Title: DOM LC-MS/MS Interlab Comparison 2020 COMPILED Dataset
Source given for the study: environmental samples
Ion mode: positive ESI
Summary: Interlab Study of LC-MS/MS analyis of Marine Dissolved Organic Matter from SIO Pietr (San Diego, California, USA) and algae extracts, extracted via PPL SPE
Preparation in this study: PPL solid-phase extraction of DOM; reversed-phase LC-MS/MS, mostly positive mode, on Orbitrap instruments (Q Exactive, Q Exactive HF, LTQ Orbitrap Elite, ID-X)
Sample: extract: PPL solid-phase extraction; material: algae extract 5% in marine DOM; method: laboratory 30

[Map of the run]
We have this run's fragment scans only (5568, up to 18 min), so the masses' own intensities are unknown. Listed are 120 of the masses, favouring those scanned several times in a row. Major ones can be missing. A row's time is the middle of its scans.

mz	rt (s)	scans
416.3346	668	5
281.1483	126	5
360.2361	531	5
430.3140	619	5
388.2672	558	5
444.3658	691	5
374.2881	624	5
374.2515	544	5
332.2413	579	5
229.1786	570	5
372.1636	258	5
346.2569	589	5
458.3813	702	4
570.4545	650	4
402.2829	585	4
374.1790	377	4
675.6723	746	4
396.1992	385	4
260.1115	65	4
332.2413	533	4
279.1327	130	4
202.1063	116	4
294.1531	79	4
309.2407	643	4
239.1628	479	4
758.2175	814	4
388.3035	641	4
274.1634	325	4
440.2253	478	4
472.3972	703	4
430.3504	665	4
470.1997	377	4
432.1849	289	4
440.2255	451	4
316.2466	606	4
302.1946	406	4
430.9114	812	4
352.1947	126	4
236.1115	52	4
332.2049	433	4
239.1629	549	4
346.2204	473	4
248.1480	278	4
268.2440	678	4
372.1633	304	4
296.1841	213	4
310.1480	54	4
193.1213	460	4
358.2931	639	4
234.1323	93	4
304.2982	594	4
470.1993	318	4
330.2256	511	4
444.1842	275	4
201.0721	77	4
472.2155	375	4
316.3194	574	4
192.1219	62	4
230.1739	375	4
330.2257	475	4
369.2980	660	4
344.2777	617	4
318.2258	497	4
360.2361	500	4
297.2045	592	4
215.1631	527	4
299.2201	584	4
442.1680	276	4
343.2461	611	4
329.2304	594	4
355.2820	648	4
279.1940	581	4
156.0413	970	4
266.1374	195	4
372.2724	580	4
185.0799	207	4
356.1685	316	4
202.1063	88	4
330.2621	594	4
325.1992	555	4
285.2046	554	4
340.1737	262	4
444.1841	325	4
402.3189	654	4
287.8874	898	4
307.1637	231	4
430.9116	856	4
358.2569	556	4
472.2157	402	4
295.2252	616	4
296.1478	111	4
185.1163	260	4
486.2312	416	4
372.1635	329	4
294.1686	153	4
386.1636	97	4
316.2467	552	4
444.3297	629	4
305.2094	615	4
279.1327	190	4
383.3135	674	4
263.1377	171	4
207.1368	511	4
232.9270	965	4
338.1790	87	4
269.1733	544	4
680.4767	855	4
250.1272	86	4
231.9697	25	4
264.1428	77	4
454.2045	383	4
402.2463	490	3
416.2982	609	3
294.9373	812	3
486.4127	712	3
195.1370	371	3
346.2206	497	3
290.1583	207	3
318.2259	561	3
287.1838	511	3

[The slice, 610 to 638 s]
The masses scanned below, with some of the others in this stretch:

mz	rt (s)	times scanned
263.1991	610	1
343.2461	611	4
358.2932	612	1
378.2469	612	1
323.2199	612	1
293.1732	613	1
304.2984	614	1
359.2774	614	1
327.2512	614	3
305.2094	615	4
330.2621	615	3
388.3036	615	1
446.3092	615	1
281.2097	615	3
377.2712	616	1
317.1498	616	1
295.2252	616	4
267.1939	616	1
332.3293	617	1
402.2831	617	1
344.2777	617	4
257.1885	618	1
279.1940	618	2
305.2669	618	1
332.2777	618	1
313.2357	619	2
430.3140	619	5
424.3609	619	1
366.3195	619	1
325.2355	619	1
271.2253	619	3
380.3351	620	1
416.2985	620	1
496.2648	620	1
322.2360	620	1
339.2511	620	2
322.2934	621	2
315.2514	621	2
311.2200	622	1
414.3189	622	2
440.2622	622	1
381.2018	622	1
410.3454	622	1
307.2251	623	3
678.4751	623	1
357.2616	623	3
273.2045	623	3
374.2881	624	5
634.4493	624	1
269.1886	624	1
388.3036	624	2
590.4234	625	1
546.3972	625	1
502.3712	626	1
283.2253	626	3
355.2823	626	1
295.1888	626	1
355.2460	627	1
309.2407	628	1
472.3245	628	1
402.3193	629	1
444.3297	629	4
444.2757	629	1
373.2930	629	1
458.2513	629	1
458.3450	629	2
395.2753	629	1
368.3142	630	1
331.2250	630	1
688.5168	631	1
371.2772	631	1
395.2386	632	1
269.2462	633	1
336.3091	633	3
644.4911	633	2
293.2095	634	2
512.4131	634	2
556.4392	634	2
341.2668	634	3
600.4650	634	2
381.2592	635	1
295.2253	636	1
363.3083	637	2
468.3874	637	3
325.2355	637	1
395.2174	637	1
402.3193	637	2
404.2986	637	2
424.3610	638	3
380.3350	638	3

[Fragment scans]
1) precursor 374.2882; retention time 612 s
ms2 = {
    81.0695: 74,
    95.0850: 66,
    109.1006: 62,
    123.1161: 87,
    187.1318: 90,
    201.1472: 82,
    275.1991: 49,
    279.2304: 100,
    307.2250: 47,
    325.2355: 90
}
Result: C20H40NO5+; most likely C20H36O5 as [M+NH4]+. No structure assigned. Estimated probability 0.98.

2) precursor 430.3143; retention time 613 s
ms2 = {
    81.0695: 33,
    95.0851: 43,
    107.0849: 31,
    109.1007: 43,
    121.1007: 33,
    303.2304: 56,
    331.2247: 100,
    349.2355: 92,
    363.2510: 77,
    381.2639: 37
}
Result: Peaks explained: 363.2510 C22H35O4+, 349.2355 C21H33O4+, 331.2247 C21H31O3+, 303.2304 C20H31O2+. C23H44NO6+; most likely C23H40O6 as [M+NH4]+. No structure assigned. Estimated probability 0.99.

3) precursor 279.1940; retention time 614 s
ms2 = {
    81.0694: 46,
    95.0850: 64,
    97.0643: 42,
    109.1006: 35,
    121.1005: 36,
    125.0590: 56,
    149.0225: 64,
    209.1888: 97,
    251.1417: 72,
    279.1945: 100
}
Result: Fragment formulas: 209.1888 C14H25O+, 125.0590 C7H9O2+, 95.0850 C7H11+, 81.0694 C6H9+. Composition C17H27O3+; not identified further. Estimated probability 1.00.

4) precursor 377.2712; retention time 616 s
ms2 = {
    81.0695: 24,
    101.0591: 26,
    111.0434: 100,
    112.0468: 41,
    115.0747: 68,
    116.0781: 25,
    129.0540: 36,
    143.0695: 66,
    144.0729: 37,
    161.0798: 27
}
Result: C19H38NO6+; most likely C19H34O6 as [M+NH4]+. No structure assigned. The selected precursor is its M+1 isotope peak. Estimated probability 0.78.

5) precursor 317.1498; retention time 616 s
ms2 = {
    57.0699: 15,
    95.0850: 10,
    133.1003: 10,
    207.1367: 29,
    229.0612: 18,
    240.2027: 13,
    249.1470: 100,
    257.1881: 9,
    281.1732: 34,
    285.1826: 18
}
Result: Neutral losses: HCl to 281.1732. By mass alone: 133.1003 C10H13+, 95.0850 C7H11+, 57.0699 C4H9+.

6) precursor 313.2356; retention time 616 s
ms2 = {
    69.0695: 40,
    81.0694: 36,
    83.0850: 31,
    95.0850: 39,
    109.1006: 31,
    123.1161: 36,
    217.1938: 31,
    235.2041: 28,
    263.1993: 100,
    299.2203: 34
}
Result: Fragments: 263.1993 C17H27O2+, 95.0850 C7H11+, 69.0695 C5H9+. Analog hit: Acaranoic acid | CCCCCCCCCCC1CC(C(=O)O)C(C)C(=O)O1 | [M+H]+ | delta +14.0157 | +CH2. Ion C18H33O4+, neutral C18H32O4. Treat the relationship as a lead only.

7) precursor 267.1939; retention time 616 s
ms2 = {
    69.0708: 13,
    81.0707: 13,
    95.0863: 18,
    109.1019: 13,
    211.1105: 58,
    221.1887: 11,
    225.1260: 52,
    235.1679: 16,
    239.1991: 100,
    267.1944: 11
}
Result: Neutral losses: CO to 239.1991, CH4O to 235.1679, CH2O2 to 221.1887. Composition C16H27O3+; not identified further. This scan alone may not settle the call.

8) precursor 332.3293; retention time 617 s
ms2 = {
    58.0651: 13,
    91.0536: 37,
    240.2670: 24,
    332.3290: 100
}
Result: Peaks explained: 240.2670 C16H34N+, 91.0536 C7H7+, 58.0651 C3H8N+. Likely Benzyl-dimethyl-tetradecylammonium, CCCCCCCCCCCCCC[N+](C)(C)Cc1ccccc1 or a close isomer (C23H42N, [M]+). Estimated probability 0.80. Class: Benzene and substituted derivatives.

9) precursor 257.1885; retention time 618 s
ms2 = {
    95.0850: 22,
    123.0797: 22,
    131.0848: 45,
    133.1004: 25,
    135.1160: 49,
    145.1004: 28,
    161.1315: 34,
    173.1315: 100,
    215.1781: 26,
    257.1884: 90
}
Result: Fragment formulas: 215.1781 C16H23+, 173.1315 C13H17+, 161.1315 C12H17+, 145.1004 C11H13+, 135.1160 C10H15+, 131.0848 C10H11+. Composition C18H25O+; not identified further. Estimated probability 1.00.

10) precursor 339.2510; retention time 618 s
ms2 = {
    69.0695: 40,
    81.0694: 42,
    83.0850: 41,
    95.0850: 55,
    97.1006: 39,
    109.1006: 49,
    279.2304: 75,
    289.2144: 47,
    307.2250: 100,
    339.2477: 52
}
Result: Assigned product ions: 307.2250 C19H31O3+, 289.2144 C19H29O2+, 109.1006 C8H13+, 95.0850 C7H11+. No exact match. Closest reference: FA 18:1;O methyl ester ([M+H-H2O]+ 295.2632), shifted by +43.9898 (+CO2). Ion formula C20H35O4+. The scaffold is a hypothesis.

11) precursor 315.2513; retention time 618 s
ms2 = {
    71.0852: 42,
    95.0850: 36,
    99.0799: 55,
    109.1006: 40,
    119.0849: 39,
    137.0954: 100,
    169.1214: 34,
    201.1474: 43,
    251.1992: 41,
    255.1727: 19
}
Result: Fragment formulas: 201.1474 C11H21O3+, 137.0954 C9H13O+, 99.0799 C6H11O+. C18H35O4+; most likely C18H34O4 as [M+H]+. No structure assigned. Estimated probability 0.98.

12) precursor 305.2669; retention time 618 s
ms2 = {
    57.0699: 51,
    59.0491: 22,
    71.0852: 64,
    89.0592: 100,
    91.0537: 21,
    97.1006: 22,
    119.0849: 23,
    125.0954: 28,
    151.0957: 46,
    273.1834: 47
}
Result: Fragments: 151.0957 C6H15O4+, 125.0954 C8H13O+, 71.0852 C5H11+, 57.0699 C4H9+. Tentatively 2-[2-(2-undecoxyethoxy)ethoxy]ethanol, CCCCCCCCCCCOCCOCCOCCO or a related isomer (C17H36O4, [M+H]+). Estimated probability 0.57. Class: Organooxygen compounds.

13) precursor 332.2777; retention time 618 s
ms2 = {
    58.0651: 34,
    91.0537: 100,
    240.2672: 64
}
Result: Peaks explained: 240.2672 C16H34N+, 91.0537 C7H7+. Composition C18H38NO4+; not identified further. Estimated probability 0.99. Class: Fatty Acyls.

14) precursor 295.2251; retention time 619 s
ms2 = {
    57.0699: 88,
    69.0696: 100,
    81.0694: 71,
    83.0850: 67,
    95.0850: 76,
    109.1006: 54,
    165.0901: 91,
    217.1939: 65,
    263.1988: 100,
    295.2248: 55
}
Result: Comes out with scan 6, and the two masses fit one molecule, C18H32O4, as [M+H]+ there and [M+H-H2O]+ here. The ion is then C18H31O3+.

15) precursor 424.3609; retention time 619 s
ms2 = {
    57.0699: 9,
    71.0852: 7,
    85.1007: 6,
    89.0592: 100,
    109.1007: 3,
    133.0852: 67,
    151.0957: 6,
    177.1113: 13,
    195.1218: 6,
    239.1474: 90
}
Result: Fragments: 239.1474 C10H23O6+, 195.1218 C8H19O5+, 151.0957 C6H15O4+, 85.1007 C6H13+, 71.0852 C5H11+, 57.0699 C4H9+. Likely Laureth-5, CCCCCCCCCCCCOCCOCCOCCOCCOCCO or a close isomer (C22H46O6, [M+NH4]+). Estimated probability 0.79. Class: Organooxygen compounds.

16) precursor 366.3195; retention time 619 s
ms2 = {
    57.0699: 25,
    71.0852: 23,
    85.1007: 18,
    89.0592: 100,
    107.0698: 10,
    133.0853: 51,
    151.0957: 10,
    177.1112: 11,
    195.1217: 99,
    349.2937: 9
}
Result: Assigned product ions: 195.1217 C8H19O5+, 151.0957 C6H15O4+, 107.0698 C4H11O3+, 85.1007 C6H13+, 71.0852 C5H11+, 57.0699 C4H9+. C19H44NO5+; most likely C19H40O5 as [M+NH4]+. No structure assigned. Estimated probability 0.96. Class: Organooxygen compounds.
Ranked candidates for C19H40O5 [M+NH4]+:
2-[2-[2-(2-undecoxyethoxy)ethoxy]ethoxy]ethanol, CCCCCCCCCCCOCCOCCOCCOCCO: 0.50
2-[2-[2-[2-(9-methyldecoxy)ethoxy]ethoxy]ethoxy]ethanol, CC(C)CCCCCCCCOCCOCCOCCOCCO: 0.04
something else: 0.46

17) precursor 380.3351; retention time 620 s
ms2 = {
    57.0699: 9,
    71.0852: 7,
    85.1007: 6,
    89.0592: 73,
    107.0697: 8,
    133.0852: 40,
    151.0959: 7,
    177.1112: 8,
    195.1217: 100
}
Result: Peaks explained: 195.1217 C8H19O5+, 57.0699 C4H9+. Tentatively 3,6,9,12-Tetraoxatetracosan-1-ol, CCCCCCCCCCCCOCCOCCOCCOCCO or a related isomer (C20H42O5, [M+NH4]+). Estimated probability 0.69. Class: Organooxygen compounds.

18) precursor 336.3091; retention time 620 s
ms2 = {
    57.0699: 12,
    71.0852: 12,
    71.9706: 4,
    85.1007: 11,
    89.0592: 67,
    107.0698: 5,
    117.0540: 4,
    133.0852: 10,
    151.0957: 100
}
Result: Fragment formulas: 151.0957 C6H15O4+, 85.1007 C6H13+, 71.0852 C5H11+, 57.0699 C4H9+. Tentatively Triethylene Glycol Monododecyl Ether, CCCCCCCCCCCCOCCOCCOCCO or a related isomer (C18H38O4, [M+NH4]+). Estimated probability 0.70. Class: Organooxygen compounds.

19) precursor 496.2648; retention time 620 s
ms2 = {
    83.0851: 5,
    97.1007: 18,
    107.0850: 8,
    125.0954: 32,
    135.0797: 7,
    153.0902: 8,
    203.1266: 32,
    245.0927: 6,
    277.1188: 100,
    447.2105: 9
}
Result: C23H43ClNO8+; most likely C23H39ClO8 as [M+NH4]+. No structure assigned. Estimated probability 0.78. Class: Carboxylic acids and derivatives.

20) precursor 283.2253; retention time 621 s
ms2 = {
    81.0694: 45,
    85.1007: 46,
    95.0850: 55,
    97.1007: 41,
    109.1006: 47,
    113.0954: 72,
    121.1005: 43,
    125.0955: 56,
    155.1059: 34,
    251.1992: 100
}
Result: Neutral losses: CH4O to 251.1992. A weak lead: FA 16:2;O methyl ester, C17H30O3, [M+H]+. Estimated probability 0.61.

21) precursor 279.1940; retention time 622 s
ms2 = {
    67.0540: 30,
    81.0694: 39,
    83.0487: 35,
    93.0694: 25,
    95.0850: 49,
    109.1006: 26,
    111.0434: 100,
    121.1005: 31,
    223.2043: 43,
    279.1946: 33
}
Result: Fragments: 121.1005 C9H13+, 111.0434 C6H7O2+, 95.0850 C7H11+, 83.0487 C5H7O+, 81.0694 C6H9+, 67.0540 C5H7+. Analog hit: FA 18:4 | [M+H]+ | delta +1.9793 | +O -CH2. Ion C17H27O3+, neutral C17H26O3. The formula is firmer than the structure.

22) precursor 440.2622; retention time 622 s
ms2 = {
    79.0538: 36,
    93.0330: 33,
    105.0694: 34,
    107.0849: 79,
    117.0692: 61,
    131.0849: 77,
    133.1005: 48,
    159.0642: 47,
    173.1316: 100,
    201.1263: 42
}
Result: C23H38NO7+; most likely C23H34O7 as [M+NH4]+. No structure assigned. Estimated probability 0.99.

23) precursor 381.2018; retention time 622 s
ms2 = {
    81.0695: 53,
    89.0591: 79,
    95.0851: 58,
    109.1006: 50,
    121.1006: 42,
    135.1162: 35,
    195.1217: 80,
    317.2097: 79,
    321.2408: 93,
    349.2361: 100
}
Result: C19H34KO5+; most likely C19H34O5 as [M+K]+. No structure assigned. This ion alone may not settle the call. Estimated probability 0.83.

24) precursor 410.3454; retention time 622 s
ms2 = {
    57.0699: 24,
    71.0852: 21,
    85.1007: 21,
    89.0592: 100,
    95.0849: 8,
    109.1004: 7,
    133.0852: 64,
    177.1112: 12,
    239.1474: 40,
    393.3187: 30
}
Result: Neutral losses: NH3 to 393.3187. Fragments: 393.3187 C21H45O6+, 239.1474 C10H23O6+, 57.0699 C4H9+. Tentatively 2-[2-[2-[2-(2-undecoxyethoxy)ethoxy]ethoxy]ethoxy]ethanol, CCCCCCCCCCCOCCOCCOCCOCCOCCO or a related isomer (C21H44O6, [M+NH4]+). Estimated probability 0.63. Class: Organooxygen compounds.

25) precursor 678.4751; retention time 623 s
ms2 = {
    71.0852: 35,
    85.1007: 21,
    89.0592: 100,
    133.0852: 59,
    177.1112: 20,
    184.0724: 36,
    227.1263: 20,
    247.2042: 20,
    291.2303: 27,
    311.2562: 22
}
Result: By mass alone: 133.0852 C6H13O3+, 89.0592 C4H9O2+, 85.1007 C6H13+, 71.0852 C5H11+.

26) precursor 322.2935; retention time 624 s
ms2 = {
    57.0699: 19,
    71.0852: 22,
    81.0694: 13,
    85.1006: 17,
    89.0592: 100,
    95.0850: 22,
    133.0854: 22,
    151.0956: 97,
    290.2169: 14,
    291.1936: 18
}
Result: Elutes with scan 12, and together they fit one molecule, C17H36O4, as [M+H]+ there and [M+NH4]+ here. The ion is then C17H40NO4+.
Ranked candidates for C17H36O4 [M+NH4]+:
2-[2-(2-undecoxyethoxy)ethoxy]ethanol, CCCCCCCCCCCOCCOCCOCCO: 0.47
something else: 0.53

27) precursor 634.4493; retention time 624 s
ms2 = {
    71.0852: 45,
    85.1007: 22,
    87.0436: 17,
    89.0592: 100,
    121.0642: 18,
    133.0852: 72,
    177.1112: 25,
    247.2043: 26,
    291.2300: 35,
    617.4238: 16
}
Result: Peaks explained: 133.0852 C6H13O3+, 89.0592 C4H9O2+, 71.0852 C5H11+. [M+NH4]+, C33H60O10, CCCCCCCCCc1ccc(OCCOCCOCCOCCOCCOCCOCCOCCOCCO)cc1, Nonoxynol-9 [level 2] Isomers are not excluded. Class: Benzenoids / Phenol ethers.

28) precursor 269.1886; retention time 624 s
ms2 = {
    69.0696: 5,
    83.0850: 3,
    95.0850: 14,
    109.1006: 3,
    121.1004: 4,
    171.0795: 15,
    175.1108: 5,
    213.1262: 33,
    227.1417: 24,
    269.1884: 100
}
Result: Peaks explained: 227.1417 C16H19O+, 213.1262 C15H17O+. Composition C19H25O+; not identified further. Estimated probability 0.99.
Ranked candidates for C19H24O [M+H]+:
CC1CCCC2(C)C1=CC(=O)c1cc(C(C)C)ccc12: 0.10
something else: 0.90

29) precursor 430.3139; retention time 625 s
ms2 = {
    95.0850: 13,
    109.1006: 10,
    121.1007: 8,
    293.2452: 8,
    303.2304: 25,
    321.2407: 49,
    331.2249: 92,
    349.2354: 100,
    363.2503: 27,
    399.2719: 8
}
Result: C23H44NO6+; most likely C23H40O6 as [M+NH4]+. No structure assigned. Estimated probability 0.96.

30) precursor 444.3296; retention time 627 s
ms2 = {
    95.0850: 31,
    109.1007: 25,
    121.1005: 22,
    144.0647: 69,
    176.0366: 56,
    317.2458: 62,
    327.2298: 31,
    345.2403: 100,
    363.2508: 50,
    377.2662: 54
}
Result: Peaks explained: 377.2662 C23H37O4+, 363.2508 C22H35O4+, 345.2403 C22H33O3+, 327.2298 C22H31O2+, 317.2458 C21H33O2+, 95.0850 C7H11+. Composition C24H46NO6+; not identified further. Estimated probability 1.00.

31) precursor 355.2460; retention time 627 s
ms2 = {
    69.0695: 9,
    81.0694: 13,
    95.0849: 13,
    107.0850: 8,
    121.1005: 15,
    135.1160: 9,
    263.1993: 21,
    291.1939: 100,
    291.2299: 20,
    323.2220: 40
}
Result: C20H35O5+; most likely C20H34O5 as [M+H]+. No structure assigned. Estimated probability 0.93.

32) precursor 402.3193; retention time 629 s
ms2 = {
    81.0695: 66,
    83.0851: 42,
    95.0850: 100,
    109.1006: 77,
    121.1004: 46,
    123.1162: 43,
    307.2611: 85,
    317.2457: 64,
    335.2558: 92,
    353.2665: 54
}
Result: Peaks explained: 335.2558 C21H35O3+, 317.2457 C21H33O2+, 307.2611 C20H35O2+, 109.1006 C8H13+, 95.0850 C7H11+, 81.0695 C6H9+. C22H44NO5+; most likely C22H40O5 as [M+NH4]+. No structure assigned. Estimated probability 0.95.

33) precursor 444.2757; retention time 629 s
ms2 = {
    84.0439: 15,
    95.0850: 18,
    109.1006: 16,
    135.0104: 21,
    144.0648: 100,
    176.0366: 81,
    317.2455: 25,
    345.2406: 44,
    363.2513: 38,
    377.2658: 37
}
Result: Assigned product ions: 345.2406 C22H33O3+, 176.0366 C6H10NO3S+, 144.0648 C6H10NO3+. Level 4: C23H42NO5S+.

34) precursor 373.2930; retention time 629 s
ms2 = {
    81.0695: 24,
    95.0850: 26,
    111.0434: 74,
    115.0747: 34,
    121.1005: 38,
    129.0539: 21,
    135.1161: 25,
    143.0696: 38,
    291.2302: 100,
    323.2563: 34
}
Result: Assigned product ions: 291.2302 C19H31O2+, 111.0434 C6H7O2+. C21H41O5+; most likely C21H40O5 as [M+H]+. No structure assigned. Estimated probability 0.95. Class: Fatty Acyls.

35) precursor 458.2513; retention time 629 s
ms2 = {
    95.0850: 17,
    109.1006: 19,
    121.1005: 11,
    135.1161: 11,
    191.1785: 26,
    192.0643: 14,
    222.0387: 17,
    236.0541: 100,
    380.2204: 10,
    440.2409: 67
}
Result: Assigned product ions: 440.2409 C26H34NO5+, 236.0541 C11H10NO5+, 191.1785 C14H23+. Composition C26H36NO6+; not identified further. Estimated probability 0.99.

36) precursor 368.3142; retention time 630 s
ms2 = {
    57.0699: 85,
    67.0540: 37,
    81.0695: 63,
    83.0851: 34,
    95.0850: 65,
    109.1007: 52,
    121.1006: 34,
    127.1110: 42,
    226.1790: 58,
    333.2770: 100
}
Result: Assigned product ions: 333.2770 C22H37O2+, 57.0699 C4H9+. C22H42NO3+; most likely C22H41NO3 as [M+H]+. No structure assigned. Estimated probability 0.76.

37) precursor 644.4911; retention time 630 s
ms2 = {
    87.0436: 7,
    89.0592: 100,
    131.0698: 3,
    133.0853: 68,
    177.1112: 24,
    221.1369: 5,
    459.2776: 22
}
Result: Assigned ions: 459.2776 C20H43O11+, 221.1369 C10H21O5+, 177.1112 C8H17O4+, 133.0853 C6H13O3+, 89.0592 C4H9O2+, 87.0436 C4H7O2+. Level 3: related to the [M+NH4]+ ion of Polidocanol, CCCCCCCCCCCCOCCOCCOCCOCCOCCOCCOCCOCCOCCO, with +C2H4O (+44.0262 Da). Formula C32H66O11, [M+NH4]+. Treat the relationship as a lead only.

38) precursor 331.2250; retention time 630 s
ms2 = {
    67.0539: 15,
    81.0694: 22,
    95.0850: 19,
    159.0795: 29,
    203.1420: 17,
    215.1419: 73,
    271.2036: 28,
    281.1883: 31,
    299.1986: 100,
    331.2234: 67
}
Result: Peaks explained: 299.1986 C20H27O2+, 281.1883 C20H25O+, 215.1419 C15H19O+. Composition C21H31O3+; not identified further. Estimated probability 1.00.

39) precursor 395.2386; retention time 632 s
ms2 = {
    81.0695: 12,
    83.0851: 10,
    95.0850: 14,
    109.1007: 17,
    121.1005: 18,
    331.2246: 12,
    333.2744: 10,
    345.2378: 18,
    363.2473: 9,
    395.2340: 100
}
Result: By mass alone: 121.1005 C9H13+, 109.1007 C8H13+, 95.0850 C7H11+, 83.0851 C6H11+, 81.0695 C6H9+.

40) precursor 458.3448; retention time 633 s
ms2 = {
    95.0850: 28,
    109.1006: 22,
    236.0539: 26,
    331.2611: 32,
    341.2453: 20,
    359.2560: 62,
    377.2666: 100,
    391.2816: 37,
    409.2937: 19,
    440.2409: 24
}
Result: Assigned ions: 391.2816 C24H39O4+, 377.2666 C23H37O4+, 359.2560 C23H35O3+. C25H48NO6+; most likely C25H44O6 as [M+NH4]+. No structure assigned. Estimated probability 0.96.

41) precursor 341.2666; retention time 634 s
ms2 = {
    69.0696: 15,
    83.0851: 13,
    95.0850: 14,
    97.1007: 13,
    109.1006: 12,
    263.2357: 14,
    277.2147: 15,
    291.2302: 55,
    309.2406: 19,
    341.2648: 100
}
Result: Peaks explained: 309.2406 C19H33O3+, 291.2302 C19H31O2+, 95.0850 C7H11+, 69.0696 C5H9+. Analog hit: FA 18:1;O methyl ester | [M+H-H2O]+ | delta +46.0055 | +CH2O2. That gives C20H37O4+. Treat the relationship as a lead only.

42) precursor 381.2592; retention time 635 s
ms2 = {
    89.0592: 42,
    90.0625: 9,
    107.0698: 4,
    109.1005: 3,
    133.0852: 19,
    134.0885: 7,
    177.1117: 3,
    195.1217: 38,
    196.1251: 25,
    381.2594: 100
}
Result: Assigned ions: 195.1217 C8H19O5+, 109.1005 C8H13+, 107.0698 C4H11O3+. C20H38NaO5+; most likely C20H38O5 as [M+Na]+. No structure assigned. Estimated probability 0.98.

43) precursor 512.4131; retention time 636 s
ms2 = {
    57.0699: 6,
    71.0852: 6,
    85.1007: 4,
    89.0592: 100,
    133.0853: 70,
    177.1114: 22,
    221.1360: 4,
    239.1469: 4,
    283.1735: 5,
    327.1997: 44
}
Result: Assigned ions: 327.1997 C14H31O8+, 177.1114 C8H17O4+, 133.0853 C6H13O3+, 89.0592 C4H9O2+, 71.0852 C5H11+, 57.0699 C4H9+. Level 3: related to the [M+NH4]+ ion of Polidocanol, CCCCCCCCCCCCOCCOCCOCCOCCOCCOCCOCCOCCOCCO, with -C4H8O2 (-88.0524 Da). So [M+NH4]+ of C26H54O8. The link is tentative.

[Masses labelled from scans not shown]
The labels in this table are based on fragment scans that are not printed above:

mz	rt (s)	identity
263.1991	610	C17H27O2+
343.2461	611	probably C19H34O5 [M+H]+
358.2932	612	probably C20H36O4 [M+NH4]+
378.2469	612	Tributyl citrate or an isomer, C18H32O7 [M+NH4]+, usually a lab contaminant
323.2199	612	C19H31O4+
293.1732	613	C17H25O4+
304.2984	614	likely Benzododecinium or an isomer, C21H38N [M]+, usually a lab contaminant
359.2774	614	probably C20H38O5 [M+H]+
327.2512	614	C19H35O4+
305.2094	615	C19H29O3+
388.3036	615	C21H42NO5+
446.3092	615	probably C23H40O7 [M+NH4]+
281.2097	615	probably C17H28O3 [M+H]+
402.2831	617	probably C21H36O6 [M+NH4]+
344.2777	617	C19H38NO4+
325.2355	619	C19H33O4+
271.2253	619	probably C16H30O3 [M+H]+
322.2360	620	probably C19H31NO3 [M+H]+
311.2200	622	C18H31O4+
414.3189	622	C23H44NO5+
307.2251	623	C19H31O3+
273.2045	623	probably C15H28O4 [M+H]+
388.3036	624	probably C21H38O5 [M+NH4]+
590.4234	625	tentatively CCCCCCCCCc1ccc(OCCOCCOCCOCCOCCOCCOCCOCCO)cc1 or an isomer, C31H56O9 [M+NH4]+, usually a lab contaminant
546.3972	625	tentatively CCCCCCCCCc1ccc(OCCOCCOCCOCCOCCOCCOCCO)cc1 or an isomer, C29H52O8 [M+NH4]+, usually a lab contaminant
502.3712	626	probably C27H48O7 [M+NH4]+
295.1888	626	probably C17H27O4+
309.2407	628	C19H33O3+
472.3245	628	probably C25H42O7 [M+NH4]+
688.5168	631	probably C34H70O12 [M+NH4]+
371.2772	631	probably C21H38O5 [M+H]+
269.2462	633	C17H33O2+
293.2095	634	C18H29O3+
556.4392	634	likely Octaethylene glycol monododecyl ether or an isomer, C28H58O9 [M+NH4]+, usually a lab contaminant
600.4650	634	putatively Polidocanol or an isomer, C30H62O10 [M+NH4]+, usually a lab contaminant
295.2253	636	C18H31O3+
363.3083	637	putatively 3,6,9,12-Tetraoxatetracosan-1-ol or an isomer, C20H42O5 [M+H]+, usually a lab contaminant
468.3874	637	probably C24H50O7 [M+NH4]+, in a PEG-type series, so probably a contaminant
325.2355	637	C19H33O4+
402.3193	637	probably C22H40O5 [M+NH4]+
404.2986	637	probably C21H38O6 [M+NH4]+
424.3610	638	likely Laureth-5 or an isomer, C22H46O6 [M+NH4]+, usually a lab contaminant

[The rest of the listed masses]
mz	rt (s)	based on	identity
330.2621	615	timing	probably [M+NH4]+ of the molecule that gives 313.2357 (C18H32O4)
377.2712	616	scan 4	perhaps an isotope peak of C19H38NO6+
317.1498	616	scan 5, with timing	probably [M+K]+ of the molecule that gives 279.1940 (C17H26O3)
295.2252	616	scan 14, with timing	probably [M+H-H2O]+ of the molecule that gives 313.2357 (C18H32O4)
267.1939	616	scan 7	probably C16H27O3+
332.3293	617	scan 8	likely Benzyl-dimethyl-tetradecylammonium or an isomer, C23H42N [M]+, usually a lab contaminant
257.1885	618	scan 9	C18H25O+
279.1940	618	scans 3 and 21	probably C17H26O3 [M+H]+
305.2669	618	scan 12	tentatively 2-[2-(2-undecoxyethoxy)ethoxy]ethanol or an isomer, C17H36O4 [M+H]+, usually a lab contaminant
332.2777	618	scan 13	C18H38NO4+
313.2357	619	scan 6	probably C18H32O4 [M+H]+
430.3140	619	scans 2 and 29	probably C23H40O6 [M+NH4]+
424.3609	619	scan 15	likely Laureth-5 or an isomer, C22H46O6 [M+NH4]+, usually a lab contaminant
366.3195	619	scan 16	probably C19H40O5 [M+NH4]+
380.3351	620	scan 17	tentatively 3,6,9,12-Tetraoxatetracosan-1-ol or an isomer, C20H42O5 [M+NH4]+, usually a lab contaminant
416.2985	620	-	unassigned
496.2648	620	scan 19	probably C23H39ClO8 [M+NH4]+
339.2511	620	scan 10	C20H35O4+
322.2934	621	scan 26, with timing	probably [M+NH4]+ of the molecule that gives 305.2669 (tentatively 2-[2-(2-undecoxyethoxy)ethoxy]ethanol or an isomer), usually a lab contaminant
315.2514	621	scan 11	probably C18H34O4 [M+H]+
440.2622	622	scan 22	probably C23H34O7 [M+NH4]+
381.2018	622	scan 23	probably C19H34O5 [M+K]+
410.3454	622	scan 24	tentatively 2-[2-[2-[2-(2-undecoxyethoxy)ethoxy]ethoxy]ethoxy]ethanol or an isomer, C21H44O6 [M+NH4]+, usually a lab contaminant
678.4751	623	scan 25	unassigned
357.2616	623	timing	probably [M+H]+ of the molecule that gives 374.2881 (C20H36O5)
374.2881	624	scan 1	probably C20H36O5 [M+NH4]+
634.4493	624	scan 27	putatively Nonoxynol-9, C33H60O10 [M+NH4]+, usually a lab contaminant
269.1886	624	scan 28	C19H25O+
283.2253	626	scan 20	tentatively FA 16:2;O methyl ester, C17H30O3 [M+H]+
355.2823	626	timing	probably [M+H-H2O]+ of the molecule that gives 373.2930 (C21H40O5)
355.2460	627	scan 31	probably C20H34O5 [M+H]+
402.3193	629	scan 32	probably C22H40O5 [M+NH4]+
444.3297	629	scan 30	C24H46NO6+
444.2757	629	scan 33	C23H42NO5S+
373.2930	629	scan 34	probably C21H40O5 [M+H]+
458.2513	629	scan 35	C26H36NO6+
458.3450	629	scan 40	probably C25H44O6 [M+NH4]+
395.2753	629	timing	probably [M+Na]+ of the molecule that gives 373.2930 (C21H40O5)
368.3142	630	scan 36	probably C22H41NO3 [M+H]+
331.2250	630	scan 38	C21H31O3+
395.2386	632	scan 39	unassigned
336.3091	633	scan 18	tentatively Triethylene Glycol Monododecyl Ether or an isomer, C18H38O4 [M+NH4]+, usually a lab contaminant
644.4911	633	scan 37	probably C32H66O11 [M+NH4]+, in a PEG-type series, so probably a contaminant
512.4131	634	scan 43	probably C26H54O8 [M+NH4]+, in a PEG-type series, so probably a contaminant
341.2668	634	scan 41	C20H37O4+
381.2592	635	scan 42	probably C20H38O5 [M+Na]+
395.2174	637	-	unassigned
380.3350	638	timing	probably [M+NH4]+ of the molecule that gives 363.3083 (putatively 3,6,9,12-Tetraoxatetracosan-1-ol or an isomer), usually a lab contaminant

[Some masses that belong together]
- At 618 s, 2 masses probably come from one molecule, C17H26O3: 279.1940 [M+H]+ and 317.1498 [M+K]+.
- At 618 s, 2 masses probably come from one molecule, tentatively 2-[2-(2-undecoxyethoxy)ethoxy]ethanol or an isomer (C17H36O4), usually a lab contaminant: 305.2669 [M+H]+ and 322.2934 [M+NH4]+.
- At 619 s, 3 masses probably come from one molecule, C18H32O4: 313.2357 [M+H]+, 330.2621 [M+NH4]+ and 295.2252 [M+H-H2O]+.
- At 624 s, 2 masses probably come from one molecule, C20H36O5: 374.2881 [M+NH4]+ and 357.2616 [M+H]+.
- At 629 s, 3 masses probably come from one molecule, C21H40O5: 373.2930 [M+H]+, 395.2753 [M+Na]+ and 355.2823 [M+H-H2O]+.
- At 637 s, 2 masses probably come from one molecule, putatively 3,6,9,12-Tetraoxatetracosan-1-ol or an isomer (C20H42O5), usually a lab contaminant: 363.3083 [M+H]+ and 380.3350 [M+NH4]+.